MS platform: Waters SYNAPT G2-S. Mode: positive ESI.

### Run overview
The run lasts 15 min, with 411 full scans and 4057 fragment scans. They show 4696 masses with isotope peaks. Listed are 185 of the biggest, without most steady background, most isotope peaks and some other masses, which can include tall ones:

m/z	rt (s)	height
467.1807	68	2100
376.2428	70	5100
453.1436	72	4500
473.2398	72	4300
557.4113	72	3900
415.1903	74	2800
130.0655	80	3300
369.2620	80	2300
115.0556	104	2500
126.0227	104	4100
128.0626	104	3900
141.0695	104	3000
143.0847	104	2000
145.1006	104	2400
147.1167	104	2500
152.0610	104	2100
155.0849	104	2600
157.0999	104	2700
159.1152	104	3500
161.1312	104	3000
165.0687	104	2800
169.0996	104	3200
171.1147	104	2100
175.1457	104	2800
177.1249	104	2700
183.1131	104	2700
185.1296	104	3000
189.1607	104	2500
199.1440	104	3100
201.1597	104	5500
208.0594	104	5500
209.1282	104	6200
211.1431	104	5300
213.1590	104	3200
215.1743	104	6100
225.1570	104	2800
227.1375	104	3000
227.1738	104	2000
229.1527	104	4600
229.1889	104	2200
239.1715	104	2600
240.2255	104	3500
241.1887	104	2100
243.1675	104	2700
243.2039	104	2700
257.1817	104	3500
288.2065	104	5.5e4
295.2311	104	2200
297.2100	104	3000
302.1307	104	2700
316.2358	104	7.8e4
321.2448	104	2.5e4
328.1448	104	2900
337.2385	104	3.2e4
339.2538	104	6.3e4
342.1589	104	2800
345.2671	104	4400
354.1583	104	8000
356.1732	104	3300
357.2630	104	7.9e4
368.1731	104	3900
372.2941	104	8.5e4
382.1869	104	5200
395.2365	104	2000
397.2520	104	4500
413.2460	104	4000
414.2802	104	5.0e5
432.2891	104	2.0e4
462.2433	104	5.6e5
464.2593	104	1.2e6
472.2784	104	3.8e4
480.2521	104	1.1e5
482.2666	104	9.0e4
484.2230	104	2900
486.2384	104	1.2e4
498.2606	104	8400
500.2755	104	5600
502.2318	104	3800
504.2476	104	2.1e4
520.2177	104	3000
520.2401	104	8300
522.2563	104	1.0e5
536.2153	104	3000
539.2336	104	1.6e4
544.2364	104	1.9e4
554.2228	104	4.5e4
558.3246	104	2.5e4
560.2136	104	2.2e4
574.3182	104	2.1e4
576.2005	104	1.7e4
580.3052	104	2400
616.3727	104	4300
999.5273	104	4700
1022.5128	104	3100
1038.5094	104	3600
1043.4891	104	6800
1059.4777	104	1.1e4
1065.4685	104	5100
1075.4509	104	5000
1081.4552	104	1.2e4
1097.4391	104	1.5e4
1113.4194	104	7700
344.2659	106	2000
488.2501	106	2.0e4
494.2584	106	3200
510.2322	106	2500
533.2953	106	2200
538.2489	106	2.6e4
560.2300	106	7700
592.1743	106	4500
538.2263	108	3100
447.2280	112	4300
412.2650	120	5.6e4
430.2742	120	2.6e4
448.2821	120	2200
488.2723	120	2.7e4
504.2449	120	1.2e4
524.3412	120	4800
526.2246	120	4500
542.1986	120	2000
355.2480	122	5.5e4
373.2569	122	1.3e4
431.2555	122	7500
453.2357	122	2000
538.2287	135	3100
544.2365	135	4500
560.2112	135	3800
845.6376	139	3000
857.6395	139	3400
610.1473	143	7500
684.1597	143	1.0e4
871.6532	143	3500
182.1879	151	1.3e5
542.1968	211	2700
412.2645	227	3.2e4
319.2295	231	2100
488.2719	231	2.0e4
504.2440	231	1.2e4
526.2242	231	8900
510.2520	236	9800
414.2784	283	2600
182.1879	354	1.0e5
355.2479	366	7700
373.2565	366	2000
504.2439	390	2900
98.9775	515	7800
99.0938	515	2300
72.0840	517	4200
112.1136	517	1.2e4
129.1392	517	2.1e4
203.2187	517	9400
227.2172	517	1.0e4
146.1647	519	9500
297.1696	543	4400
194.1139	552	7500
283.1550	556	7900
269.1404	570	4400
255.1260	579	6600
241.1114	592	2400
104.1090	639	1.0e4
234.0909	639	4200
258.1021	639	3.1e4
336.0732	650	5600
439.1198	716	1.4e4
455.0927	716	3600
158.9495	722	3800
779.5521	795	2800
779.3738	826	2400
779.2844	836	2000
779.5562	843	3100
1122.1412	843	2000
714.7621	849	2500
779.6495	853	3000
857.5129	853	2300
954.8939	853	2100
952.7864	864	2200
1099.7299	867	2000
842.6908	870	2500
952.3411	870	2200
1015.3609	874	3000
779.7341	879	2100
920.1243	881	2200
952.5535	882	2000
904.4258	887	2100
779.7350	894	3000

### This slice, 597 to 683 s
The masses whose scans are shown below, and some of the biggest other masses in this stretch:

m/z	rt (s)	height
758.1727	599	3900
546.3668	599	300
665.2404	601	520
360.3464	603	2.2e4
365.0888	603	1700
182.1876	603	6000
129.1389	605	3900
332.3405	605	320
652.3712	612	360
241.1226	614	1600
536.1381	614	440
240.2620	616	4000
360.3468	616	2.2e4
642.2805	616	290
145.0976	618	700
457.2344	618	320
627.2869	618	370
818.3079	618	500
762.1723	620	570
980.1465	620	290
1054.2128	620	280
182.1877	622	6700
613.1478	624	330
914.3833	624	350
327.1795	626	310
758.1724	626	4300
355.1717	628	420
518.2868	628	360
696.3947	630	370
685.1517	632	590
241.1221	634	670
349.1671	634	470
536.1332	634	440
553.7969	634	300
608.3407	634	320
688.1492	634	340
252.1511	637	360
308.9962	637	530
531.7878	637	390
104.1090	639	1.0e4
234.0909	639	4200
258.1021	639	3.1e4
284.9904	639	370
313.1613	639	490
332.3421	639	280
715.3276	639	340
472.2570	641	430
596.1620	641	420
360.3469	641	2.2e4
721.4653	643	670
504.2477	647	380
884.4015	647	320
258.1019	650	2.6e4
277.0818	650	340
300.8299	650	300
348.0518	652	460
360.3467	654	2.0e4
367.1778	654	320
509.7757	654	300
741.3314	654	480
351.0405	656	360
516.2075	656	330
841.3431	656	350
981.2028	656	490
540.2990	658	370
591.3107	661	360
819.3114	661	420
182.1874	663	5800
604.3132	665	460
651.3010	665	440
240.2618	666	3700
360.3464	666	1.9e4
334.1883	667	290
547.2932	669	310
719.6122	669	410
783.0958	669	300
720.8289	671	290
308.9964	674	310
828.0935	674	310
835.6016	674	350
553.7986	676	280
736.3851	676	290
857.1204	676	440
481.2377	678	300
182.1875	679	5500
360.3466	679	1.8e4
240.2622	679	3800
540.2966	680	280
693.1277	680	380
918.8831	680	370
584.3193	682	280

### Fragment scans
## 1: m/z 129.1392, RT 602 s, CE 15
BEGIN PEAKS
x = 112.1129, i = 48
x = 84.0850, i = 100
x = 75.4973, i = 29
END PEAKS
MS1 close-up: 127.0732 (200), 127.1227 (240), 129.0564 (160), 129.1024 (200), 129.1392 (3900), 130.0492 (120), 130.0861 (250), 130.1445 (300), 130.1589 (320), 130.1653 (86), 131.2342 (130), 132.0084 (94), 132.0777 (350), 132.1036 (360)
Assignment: Ion C7H17N2+, likely [M+H]+ of C7H16N2; structure open. Some main peaks are unassigned, so the spectrum may be mixed.

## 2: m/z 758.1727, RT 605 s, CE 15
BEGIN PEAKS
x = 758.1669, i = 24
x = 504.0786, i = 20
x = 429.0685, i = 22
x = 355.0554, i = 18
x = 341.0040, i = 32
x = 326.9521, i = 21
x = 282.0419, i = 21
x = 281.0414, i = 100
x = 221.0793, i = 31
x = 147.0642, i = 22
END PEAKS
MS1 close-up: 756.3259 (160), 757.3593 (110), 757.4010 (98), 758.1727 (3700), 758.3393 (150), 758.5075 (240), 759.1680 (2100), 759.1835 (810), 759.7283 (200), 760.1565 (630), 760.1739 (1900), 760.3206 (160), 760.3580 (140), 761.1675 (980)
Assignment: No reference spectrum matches. Tentative formulas, best first: C31H36NO21+, score 0.33.

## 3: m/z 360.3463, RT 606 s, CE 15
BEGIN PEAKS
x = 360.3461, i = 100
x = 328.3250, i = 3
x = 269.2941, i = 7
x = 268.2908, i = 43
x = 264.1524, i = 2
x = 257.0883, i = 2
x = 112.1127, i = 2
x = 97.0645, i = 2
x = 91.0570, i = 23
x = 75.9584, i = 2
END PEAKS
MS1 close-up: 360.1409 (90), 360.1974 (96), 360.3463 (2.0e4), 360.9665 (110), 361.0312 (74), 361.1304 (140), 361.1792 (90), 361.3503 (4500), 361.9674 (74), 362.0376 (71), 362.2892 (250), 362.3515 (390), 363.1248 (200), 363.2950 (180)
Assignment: Tentative composition C21H46NO3+. The call may need more than this one scan.

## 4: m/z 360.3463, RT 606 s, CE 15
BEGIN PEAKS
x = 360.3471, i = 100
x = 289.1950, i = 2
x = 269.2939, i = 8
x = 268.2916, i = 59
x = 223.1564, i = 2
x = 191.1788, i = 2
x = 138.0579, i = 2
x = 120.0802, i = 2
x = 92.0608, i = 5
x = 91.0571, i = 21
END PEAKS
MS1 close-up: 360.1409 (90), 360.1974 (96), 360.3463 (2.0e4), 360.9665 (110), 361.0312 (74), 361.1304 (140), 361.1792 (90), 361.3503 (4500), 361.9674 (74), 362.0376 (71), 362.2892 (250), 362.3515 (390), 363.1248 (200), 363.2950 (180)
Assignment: Tentative composition C21H46NO3+. The call may need more than this one scan.

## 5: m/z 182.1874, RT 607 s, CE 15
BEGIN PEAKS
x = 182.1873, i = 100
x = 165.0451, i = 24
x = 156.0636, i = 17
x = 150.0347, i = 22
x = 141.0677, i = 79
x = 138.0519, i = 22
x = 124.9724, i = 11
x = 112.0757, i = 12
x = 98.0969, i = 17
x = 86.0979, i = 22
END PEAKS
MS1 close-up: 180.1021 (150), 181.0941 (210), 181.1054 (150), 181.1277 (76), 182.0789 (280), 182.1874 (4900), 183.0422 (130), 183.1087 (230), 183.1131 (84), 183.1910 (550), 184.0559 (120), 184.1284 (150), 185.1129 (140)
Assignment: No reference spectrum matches. Formula: undetermined.

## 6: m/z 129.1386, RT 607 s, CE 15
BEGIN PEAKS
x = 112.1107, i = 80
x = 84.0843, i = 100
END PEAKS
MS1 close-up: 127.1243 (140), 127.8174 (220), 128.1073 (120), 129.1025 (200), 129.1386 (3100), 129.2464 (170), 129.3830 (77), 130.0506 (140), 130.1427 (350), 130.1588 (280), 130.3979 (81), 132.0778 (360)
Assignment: Ion C7H17N2+, likely [M+H]+ of C7H16N2; structure open. Some main peaks are unassigned, so the spectrum may be mixed.

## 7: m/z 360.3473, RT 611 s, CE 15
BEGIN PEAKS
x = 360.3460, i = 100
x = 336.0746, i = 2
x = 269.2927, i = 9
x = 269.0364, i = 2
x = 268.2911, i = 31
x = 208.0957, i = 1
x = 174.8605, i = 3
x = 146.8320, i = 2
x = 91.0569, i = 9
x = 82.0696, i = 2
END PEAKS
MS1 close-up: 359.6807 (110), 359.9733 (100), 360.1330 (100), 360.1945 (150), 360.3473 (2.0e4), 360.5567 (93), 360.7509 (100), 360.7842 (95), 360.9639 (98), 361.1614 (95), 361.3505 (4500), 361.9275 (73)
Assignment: Tentative composition C21H46NO3+. The call may need more than this one scan.

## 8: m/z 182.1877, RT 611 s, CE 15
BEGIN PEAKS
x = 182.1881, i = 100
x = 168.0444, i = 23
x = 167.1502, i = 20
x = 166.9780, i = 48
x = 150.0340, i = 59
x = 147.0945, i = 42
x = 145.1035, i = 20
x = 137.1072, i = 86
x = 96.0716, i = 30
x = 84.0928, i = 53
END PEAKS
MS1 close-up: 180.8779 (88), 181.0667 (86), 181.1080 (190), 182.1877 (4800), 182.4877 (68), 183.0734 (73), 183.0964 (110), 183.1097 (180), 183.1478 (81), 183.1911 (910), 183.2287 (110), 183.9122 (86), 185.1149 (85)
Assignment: Tentative composition C12H24N+. This scan alone may not settle the call. Some main peaks are unassigned, so the spectrum may be mixed.

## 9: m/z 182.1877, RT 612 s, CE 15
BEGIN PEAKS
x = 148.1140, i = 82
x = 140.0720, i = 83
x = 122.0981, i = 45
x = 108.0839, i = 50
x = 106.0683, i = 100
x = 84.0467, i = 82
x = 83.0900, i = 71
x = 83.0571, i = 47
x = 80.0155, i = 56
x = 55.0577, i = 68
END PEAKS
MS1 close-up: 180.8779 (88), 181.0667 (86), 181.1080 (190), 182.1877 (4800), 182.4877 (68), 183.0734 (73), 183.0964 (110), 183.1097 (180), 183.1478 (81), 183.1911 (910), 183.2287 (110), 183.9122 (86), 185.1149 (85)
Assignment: Tentative composition C12H24N+. This scan alone may not settle the call. Some main peaks are unassigned, so the spectrum may be mixed.

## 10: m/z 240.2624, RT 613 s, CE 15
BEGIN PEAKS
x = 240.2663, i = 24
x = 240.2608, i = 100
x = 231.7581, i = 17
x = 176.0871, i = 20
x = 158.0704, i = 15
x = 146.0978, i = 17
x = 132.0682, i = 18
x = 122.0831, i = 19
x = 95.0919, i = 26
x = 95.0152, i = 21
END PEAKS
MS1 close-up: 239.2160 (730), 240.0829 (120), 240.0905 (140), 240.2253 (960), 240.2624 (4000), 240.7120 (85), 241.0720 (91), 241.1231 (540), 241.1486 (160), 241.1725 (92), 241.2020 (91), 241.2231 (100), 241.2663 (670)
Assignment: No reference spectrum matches. Formula: undetermined.

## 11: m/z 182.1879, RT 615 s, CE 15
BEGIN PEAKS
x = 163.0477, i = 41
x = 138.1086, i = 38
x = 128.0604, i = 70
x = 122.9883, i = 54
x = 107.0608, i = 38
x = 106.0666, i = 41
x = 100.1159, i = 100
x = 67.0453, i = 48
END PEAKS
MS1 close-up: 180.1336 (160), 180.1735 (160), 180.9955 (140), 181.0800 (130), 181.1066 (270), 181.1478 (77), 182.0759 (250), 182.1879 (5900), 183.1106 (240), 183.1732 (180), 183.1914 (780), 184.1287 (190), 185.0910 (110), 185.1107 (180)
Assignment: Tentative composition C12H24N+. This scan alone may not settle the call. Some main peaks are unassigned, so the spectrum may be mixed.

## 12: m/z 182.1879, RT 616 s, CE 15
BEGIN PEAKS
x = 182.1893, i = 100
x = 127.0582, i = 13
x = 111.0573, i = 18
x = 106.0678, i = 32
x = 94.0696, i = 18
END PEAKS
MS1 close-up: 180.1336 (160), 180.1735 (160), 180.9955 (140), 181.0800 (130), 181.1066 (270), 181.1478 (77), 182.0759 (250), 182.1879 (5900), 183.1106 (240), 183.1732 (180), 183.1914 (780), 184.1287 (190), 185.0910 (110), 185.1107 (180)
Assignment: Tentative composition C12H24N+. This scan alone may not settle the call.

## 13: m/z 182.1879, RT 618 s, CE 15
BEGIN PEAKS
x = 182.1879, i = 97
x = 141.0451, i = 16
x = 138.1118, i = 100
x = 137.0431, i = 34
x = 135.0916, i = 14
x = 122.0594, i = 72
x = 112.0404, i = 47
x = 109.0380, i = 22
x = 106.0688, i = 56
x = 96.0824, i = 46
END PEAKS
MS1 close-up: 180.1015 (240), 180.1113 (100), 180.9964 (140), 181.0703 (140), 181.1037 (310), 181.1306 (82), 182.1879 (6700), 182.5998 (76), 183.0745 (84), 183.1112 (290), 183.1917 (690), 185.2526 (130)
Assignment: Tentative composition C12H24N+. This scan alone may not settle the call. Some main peaks are unassigned, so the spectrum may be mixed.

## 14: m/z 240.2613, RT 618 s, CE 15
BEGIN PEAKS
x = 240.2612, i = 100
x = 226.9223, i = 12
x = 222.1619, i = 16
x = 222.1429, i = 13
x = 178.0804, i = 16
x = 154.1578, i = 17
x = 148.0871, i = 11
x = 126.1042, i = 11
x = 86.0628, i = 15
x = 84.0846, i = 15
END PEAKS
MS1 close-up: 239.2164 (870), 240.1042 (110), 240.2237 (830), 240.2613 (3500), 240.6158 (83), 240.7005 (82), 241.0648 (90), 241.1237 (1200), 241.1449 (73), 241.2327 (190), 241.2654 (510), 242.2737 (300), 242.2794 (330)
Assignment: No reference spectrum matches. Formula: undetermined.

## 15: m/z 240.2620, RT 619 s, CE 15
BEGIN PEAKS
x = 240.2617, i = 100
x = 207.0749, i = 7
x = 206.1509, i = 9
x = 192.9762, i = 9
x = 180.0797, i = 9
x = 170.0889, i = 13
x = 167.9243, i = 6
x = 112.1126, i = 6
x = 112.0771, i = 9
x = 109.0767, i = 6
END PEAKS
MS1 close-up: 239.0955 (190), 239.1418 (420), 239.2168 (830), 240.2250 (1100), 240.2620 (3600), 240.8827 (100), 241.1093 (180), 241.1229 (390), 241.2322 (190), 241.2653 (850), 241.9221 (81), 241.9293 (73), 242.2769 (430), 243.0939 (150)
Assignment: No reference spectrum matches. Formula: undetermined.

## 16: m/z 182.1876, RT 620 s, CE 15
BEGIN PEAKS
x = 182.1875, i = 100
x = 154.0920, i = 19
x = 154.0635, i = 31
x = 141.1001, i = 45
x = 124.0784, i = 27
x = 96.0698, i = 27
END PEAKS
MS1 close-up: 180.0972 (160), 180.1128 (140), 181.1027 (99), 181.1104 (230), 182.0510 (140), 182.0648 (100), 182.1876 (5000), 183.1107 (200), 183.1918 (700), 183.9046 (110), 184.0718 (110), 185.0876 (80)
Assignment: Tentative composition C12H24N+. This scan alone may not settle the call. Some main peaks are unassigned, so the spectrum may be mixed.

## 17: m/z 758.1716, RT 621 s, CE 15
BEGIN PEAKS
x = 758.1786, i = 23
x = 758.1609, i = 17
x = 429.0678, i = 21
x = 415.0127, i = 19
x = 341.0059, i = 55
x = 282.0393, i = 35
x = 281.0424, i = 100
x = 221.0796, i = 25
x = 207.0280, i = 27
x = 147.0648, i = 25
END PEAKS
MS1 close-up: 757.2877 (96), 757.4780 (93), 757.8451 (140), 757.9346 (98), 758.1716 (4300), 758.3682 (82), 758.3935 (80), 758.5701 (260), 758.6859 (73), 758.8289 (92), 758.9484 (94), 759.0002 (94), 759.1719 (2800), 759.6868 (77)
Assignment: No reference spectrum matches. Tentative formulas, best first: C31H37NO19P+, score 0.27.

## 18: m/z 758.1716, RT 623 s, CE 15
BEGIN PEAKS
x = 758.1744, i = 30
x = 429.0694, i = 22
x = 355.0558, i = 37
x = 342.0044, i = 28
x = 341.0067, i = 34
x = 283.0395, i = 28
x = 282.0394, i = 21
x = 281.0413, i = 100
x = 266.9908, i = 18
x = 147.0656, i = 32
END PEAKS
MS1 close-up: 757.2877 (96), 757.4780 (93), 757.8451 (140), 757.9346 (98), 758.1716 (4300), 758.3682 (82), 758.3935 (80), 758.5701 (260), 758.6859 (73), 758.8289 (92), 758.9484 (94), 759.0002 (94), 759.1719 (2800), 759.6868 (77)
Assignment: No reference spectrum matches. Tentative formulas, best first: C31H36NO21+, score 0.27.

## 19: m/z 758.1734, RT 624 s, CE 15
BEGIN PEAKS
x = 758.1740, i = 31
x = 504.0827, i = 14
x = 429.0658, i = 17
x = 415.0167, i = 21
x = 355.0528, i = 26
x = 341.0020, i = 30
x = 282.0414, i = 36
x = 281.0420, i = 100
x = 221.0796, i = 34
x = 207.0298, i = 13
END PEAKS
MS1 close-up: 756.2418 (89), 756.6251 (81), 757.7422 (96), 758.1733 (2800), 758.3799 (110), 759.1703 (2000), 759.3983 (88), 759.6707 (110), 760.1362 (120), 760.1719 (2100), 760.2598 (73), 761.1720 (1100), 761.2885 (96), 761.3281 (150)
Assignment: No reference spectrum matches. Tentative formulas, best first: C31H36NO21+, score 0.41; C38H32NO16+, score 0.26.

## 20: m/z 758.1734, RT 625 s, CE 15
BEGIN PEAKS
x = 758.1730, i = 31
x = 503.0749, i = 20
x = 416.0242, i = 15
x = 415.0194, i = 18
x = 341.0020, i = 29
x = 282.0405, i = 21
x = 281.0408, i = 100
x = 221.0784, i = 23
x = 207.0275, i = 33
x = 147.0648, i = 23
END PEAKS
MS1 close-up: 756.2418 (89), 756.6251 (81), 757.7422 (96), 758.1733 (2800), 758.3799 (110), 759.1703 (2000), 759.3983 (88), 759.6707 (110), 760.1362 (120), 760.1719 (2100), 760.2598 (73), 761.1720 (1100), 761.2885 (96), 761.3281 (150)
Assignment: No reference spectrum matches. Tentative formulas, best first: C31H36NO21+, score 0.28.

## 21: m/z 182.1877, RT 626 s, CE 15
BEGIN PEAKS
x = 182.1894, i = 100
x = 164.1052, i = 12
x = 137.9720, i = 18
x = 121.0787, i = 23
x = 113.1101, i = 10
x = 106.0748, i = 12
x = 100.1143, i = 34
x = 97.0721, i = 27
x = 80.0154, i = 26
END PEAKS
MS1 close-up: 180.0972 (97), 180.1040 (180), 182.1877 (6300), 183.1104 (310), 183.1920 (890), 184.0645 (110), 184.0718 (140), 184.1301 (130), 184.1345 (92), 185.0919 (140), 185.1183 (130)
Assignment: Tentative composition C12H24N+. This scan alone may not settle the call. Some main peaks are unassigned, so the spectrum may be mixed.

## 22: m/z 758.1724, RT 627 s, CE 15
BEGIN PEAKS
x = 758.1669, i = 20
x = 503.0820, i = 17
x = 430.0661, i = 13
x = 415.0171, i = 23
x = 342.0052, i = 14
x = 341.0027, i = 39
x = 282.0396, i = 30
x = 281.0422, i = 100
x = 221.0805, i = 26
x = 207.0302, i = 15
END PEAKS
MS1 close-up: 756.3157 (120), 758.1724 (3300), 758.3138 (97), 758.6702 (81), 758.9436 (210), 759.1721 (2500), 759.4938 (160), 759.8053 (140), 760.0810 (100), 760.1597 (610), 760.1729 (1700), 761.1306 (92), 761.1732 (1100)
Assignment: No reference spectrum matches. Formula: undetermined.

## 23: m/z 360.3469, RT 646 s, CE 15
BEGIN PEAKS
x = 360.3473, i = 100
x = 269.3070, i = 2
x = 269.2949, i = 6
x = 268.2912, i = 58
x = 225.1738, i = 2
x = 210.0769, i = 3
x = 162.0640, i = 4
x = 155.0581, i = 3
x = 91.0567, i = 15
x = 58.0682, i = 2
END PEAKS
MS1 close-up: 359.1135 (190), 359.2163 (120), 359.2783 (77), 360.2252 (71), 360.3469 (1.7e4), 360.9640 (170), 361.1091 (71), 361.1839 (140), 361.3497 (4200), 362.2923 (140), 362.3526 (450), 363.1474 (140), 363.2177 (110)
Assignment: Tentative composition C21H46NO3+. The call may need more than this one scan.

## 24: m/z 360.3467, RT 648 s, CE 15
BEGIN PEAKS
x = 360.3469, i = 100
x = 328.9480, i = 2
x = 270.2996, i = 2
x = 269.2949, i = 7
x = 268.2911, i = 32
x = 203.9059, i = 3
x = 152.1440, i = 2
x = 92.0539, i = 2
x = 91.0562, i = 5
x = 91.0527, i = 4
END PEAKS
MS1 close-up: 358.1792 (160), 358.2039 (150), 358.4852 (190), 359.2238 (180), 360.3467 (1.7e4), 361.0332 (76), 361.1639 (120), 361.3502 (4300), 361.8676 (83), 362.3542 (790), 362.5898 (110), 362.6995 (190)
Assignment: Tentative composition C21H46NO3+. The call may need more than this one scan.

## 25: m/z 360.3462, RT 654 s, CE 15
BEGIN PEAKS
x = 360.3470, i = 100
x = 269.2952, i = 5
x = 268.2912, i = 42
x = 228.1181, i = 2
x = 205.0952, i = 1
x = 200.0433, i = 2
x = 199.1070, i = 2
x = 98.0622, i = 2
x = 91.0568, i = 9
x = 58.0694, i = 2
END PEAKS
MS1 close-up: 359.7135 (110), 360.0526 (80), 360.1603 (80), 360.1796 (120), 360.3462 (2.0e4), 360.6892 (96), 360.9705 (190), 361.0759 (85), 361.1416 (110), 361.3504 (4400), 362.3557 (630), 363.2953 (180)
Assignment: Tentative composition C21H46NO3+. The call may need more than this one scan.

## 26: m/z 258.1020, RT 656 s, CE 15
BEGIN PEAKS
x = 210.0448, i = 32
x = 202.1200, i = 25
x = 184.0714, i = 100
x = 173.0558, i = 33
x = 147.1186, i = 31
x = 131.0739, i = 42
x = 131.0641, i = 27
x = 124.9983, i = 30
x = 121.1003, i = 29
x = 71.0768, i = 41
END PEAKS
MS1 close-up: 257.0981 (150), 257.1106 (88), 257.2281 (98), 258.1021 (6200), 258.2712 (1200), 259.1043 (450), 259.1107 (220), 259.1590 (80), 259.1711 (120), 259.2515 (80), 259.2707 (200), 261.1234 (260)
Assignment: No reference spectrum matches. Formula: undetermined.

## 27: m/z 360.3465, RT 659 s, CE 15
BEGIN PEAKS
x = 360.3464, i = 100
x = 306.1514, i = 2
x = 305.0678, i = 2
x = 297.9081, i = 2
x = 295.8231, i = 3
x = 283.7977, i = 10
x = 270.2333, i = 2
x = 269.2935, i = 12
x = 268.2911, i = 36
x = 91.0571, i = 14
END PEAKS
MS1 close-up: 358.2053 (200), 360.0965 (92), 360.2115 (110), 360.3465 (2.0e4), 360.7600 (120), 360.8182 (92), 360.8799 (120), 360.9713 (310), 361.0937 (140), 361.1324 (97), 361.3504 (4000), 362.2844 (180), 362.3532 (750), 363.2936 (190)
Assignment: Tentative composition C21H46NO3+. The call may need more than this one scan.

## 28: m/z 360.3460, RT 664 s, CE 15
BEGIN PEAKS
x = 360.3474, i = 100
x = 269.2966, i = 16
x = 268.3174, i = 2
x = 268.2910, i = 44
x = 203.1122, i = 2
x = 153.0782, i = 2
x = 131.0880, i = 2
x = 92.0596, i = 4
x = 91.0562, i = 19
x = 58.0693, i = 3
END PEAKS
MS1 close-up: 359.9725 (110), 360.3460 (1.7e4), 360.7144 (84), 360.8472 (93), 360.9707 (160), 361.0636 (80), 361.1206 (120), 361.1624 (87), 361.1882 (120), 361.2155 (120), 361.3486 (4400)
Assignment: Tentative composition C21H46NO3+. The call may need more than this one scan.

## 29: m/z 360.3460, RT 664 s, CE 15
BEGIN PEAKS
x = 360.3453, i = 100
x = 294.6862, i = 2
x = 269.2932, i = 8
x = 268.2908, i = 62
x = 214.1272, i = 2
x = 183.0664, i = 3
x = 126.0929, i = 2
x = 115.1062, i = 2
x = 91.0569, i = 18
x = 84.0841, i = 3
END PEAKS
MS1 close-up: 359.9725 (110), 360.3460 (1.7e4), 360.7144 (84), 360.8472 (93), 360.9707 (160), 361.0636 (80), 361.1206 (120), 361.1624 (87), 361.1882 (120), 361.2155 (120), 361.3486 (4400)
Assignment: Tentative composition C21H46NO3+. The call may need more than this one scan.

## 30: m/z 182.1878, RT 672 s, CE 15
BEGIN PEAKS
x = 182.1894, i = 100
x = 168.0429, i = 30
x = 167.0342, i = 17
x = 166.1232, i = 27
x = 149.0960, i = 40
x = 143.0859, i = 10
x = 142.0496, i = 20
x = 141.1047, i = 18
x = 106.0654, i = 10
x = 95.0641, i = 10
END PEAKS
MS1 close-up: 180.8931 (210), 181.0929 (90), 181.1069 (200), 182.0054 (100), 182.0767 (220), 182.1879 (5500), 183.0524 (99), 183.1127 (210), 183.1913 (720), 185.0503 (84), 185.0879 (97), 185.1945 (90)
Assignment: Tentative composition C12H24N+. This scan alone may not settle the call. Some main peaks are unassigned, so the spectrum may be mixed.

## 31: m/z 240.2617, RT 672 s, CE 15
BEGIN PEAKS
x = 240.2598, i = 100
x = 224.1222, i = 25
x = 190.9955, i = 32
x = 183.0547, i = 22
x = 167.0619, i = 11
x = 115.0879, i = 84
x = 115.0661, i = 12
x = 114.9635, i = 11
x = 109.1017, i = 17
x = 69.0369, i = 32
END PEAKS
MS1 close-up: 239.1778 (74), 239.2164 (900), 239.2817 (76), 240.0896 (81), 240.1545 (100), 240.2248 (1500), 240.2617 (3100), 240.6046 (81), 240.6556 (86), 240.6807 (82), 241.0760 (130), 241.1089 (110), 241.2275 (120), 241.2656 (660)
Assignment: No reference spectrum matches. Formula: undetermined.

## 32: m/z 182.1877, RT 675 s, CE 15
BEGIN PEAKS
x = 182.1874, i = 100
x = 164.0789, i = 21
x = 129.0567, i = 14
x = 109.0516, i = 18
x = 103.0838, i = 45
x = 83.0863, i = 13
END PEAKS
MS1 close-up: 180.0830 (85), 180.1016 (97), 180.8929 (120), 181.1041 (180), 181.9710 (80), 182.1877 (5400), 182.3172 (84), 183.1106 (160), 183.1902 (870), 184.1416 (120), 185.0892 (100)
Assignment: Tentative composition C12H24N+. This scan alone may not settle the call.

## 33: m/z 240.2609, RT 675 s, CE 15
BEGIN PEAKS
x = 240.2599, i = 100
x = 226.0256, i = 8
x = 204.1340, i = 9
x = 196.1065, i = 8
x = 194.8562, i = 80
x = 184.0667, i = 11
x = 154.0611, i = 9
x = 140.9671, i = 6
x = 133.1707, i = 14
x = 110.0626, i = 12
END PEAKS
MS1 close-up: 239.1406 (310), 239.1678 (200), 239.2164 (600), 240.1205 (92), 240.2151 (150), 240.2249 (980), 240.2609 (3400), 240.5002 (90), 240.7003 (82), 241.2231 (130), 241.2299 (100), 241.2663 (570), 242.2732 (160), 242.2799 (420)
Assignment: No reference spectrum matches. Formula: undetermined.

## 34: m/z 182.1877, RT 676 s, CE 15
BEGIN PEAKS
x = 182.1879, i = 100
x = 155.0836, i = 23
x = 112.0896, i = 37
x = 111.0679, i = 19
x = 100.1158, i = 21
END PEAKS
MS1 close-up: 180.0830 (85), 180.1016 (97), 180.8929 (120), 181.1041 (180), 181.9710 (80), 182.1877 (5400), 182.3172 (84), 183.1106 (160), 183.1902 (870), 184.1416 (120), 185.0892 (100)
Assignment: Tentative composition C12H24N+. This scan alone may not settle the call. Some main peaks are unassigned, so the spectrum may be mixed.

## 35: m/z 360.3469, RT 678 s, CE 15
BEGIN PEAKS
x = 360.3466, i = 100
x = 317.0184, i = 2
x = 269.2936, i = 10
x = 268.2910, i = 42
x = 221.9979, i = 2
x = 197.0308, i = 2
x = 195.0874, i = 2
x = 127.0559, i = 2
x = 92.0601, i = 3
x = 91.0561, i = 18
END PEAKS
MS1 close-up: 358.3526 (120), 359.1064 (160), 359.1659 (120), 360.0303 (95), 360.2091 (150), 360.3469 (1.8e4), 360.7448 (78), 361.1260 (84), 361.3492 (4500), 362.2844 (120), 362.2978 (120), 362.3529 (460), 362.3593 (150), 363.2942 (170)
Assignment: Tentative composition C21H46NO3+. The call may need more than this one scan.

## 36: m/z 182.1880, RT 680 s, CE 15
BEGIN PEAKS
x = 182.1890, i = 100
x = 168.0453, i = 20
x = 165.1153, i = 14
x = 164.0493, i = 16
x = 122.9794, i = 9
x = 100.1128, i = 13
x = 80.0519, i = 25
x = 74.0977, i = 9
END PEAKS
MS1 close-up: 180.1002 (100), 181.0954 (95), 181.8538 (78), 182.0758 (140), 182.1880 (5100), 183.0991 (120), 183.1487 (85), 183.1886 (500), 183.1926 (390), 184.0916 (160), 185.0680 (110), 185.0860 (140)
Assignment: Tentative composition C12H24N+. This scan alone may not settle the call.

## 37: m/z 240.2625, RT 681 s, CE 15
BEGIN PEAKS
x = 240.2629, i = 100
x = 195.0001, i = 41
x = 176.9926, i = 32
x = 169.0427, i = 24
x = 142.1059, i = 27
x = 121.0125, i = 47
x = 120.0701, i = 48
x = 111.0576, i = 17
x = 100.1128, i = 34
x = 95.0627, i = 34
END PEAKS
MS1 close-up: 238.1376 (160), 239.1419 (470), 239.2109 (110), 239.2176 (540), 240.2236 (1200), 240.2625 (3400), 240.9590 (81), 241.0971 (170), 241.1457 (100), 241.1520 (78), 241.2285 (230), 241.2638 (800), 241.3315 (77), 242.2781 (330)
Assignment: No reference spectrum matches. Formula: undetermined.

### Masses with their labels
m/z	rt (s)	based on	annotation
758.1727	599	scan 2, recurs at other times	unassigned (perhaps background, or a peak's tail)
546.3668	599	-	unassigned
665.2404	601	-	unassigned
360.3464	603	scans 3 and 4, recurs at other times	tentatively C21H46NO3+ (perhaps background, or a peak's tail)
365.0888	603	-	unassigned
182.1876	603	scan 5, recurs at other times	unassigned (perhaps background, or a peak's tail)
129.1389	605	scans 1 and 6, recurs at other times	probably C7H16N2 [M+H]+ (the spectrum may be mixed) (perhaps background, or a peak's tail)
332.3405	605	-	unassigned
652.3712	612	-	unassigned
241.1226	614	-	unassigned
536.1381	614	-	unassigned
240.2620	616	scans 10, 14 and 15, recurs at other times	unassigned (perhaps background, or a peak's tail)
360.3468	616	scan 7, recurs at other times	tentatively C21H46NO3+ (perhaps background, or a peak's tail)
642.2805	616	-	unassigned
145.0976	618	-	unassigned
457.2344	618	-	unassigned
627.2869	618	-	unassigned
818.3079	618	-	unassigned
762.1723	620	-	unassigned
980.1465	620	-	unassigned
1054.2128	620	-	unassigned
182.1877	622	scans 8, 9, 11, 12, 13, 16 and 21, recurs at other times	tentatively C12H24N+ (the spectrum may be mixed) (perhaps background, or a peak's tail)
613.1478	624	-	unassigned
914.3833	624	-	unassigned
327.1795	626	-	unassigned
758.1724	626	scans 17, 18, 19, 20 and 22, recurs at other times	unassigned (perhaps background, or a peak's tail)
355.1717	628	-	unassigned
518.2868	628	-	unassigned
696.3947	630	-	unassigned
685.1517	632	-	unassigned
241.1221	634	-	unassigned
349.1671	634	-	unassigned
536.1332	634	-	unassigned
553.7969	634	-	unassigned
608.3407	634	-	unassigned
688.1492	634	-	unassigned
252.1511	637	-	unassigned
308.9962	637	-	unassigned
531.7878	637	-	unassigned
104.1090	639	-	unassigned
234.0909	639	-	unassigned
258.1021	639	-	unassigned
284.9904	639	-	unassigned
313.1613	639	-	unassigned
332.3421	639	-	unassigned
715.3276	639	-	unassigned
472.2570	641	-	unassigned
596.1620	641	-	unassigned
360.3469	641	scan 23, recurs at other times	tentatively C21H46NO3+ (perhaps background, or a peak's tail)
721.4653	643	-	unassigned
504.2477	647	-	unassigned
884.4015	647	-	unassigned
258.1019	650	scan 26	unassigned
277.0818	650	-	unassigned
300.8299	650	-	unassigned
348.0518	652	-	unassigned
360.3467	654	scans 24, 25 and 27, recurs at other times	tentatively C21H46NO3+ (perhaps background, or a peak's tail)
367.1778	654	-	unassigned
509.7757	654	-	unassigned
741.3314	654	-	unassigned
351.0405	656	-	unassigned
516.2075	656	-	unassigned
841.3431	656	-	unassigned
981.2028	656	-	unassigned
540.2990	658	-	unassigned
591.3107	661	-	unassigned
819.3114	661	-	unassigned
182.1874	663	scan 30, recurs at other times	tentatively C12H24N+ (the spectrum may be mixed) (perhaps background, or a peak's tail)
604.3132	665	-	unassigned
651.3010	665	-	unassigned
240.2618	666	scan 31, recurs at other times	unassigned (perhaps background, or a peak's tail)
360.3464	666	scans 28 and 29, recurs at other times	tentatively C21H46NO3+ (perhaps background, or a peak's tail)
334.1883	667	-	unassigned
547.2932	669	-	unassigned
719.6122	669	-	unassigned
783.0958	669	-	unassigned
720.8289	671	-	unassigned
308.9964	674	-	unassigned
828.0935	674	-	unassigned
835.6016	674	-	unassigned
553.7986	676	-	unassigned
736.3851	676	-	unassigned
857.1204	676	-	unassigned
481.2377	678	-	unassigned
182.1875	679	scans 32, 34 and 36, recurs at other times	tentatively C12H24N+ (perhaps background, or a peak's tail)
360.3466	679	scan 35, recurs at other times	tentatively C21H46NO3+ (perhaps background, or a peak's tail)
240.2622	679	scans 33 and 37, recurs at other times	unassigned (perhaps background, or a peak's tail)
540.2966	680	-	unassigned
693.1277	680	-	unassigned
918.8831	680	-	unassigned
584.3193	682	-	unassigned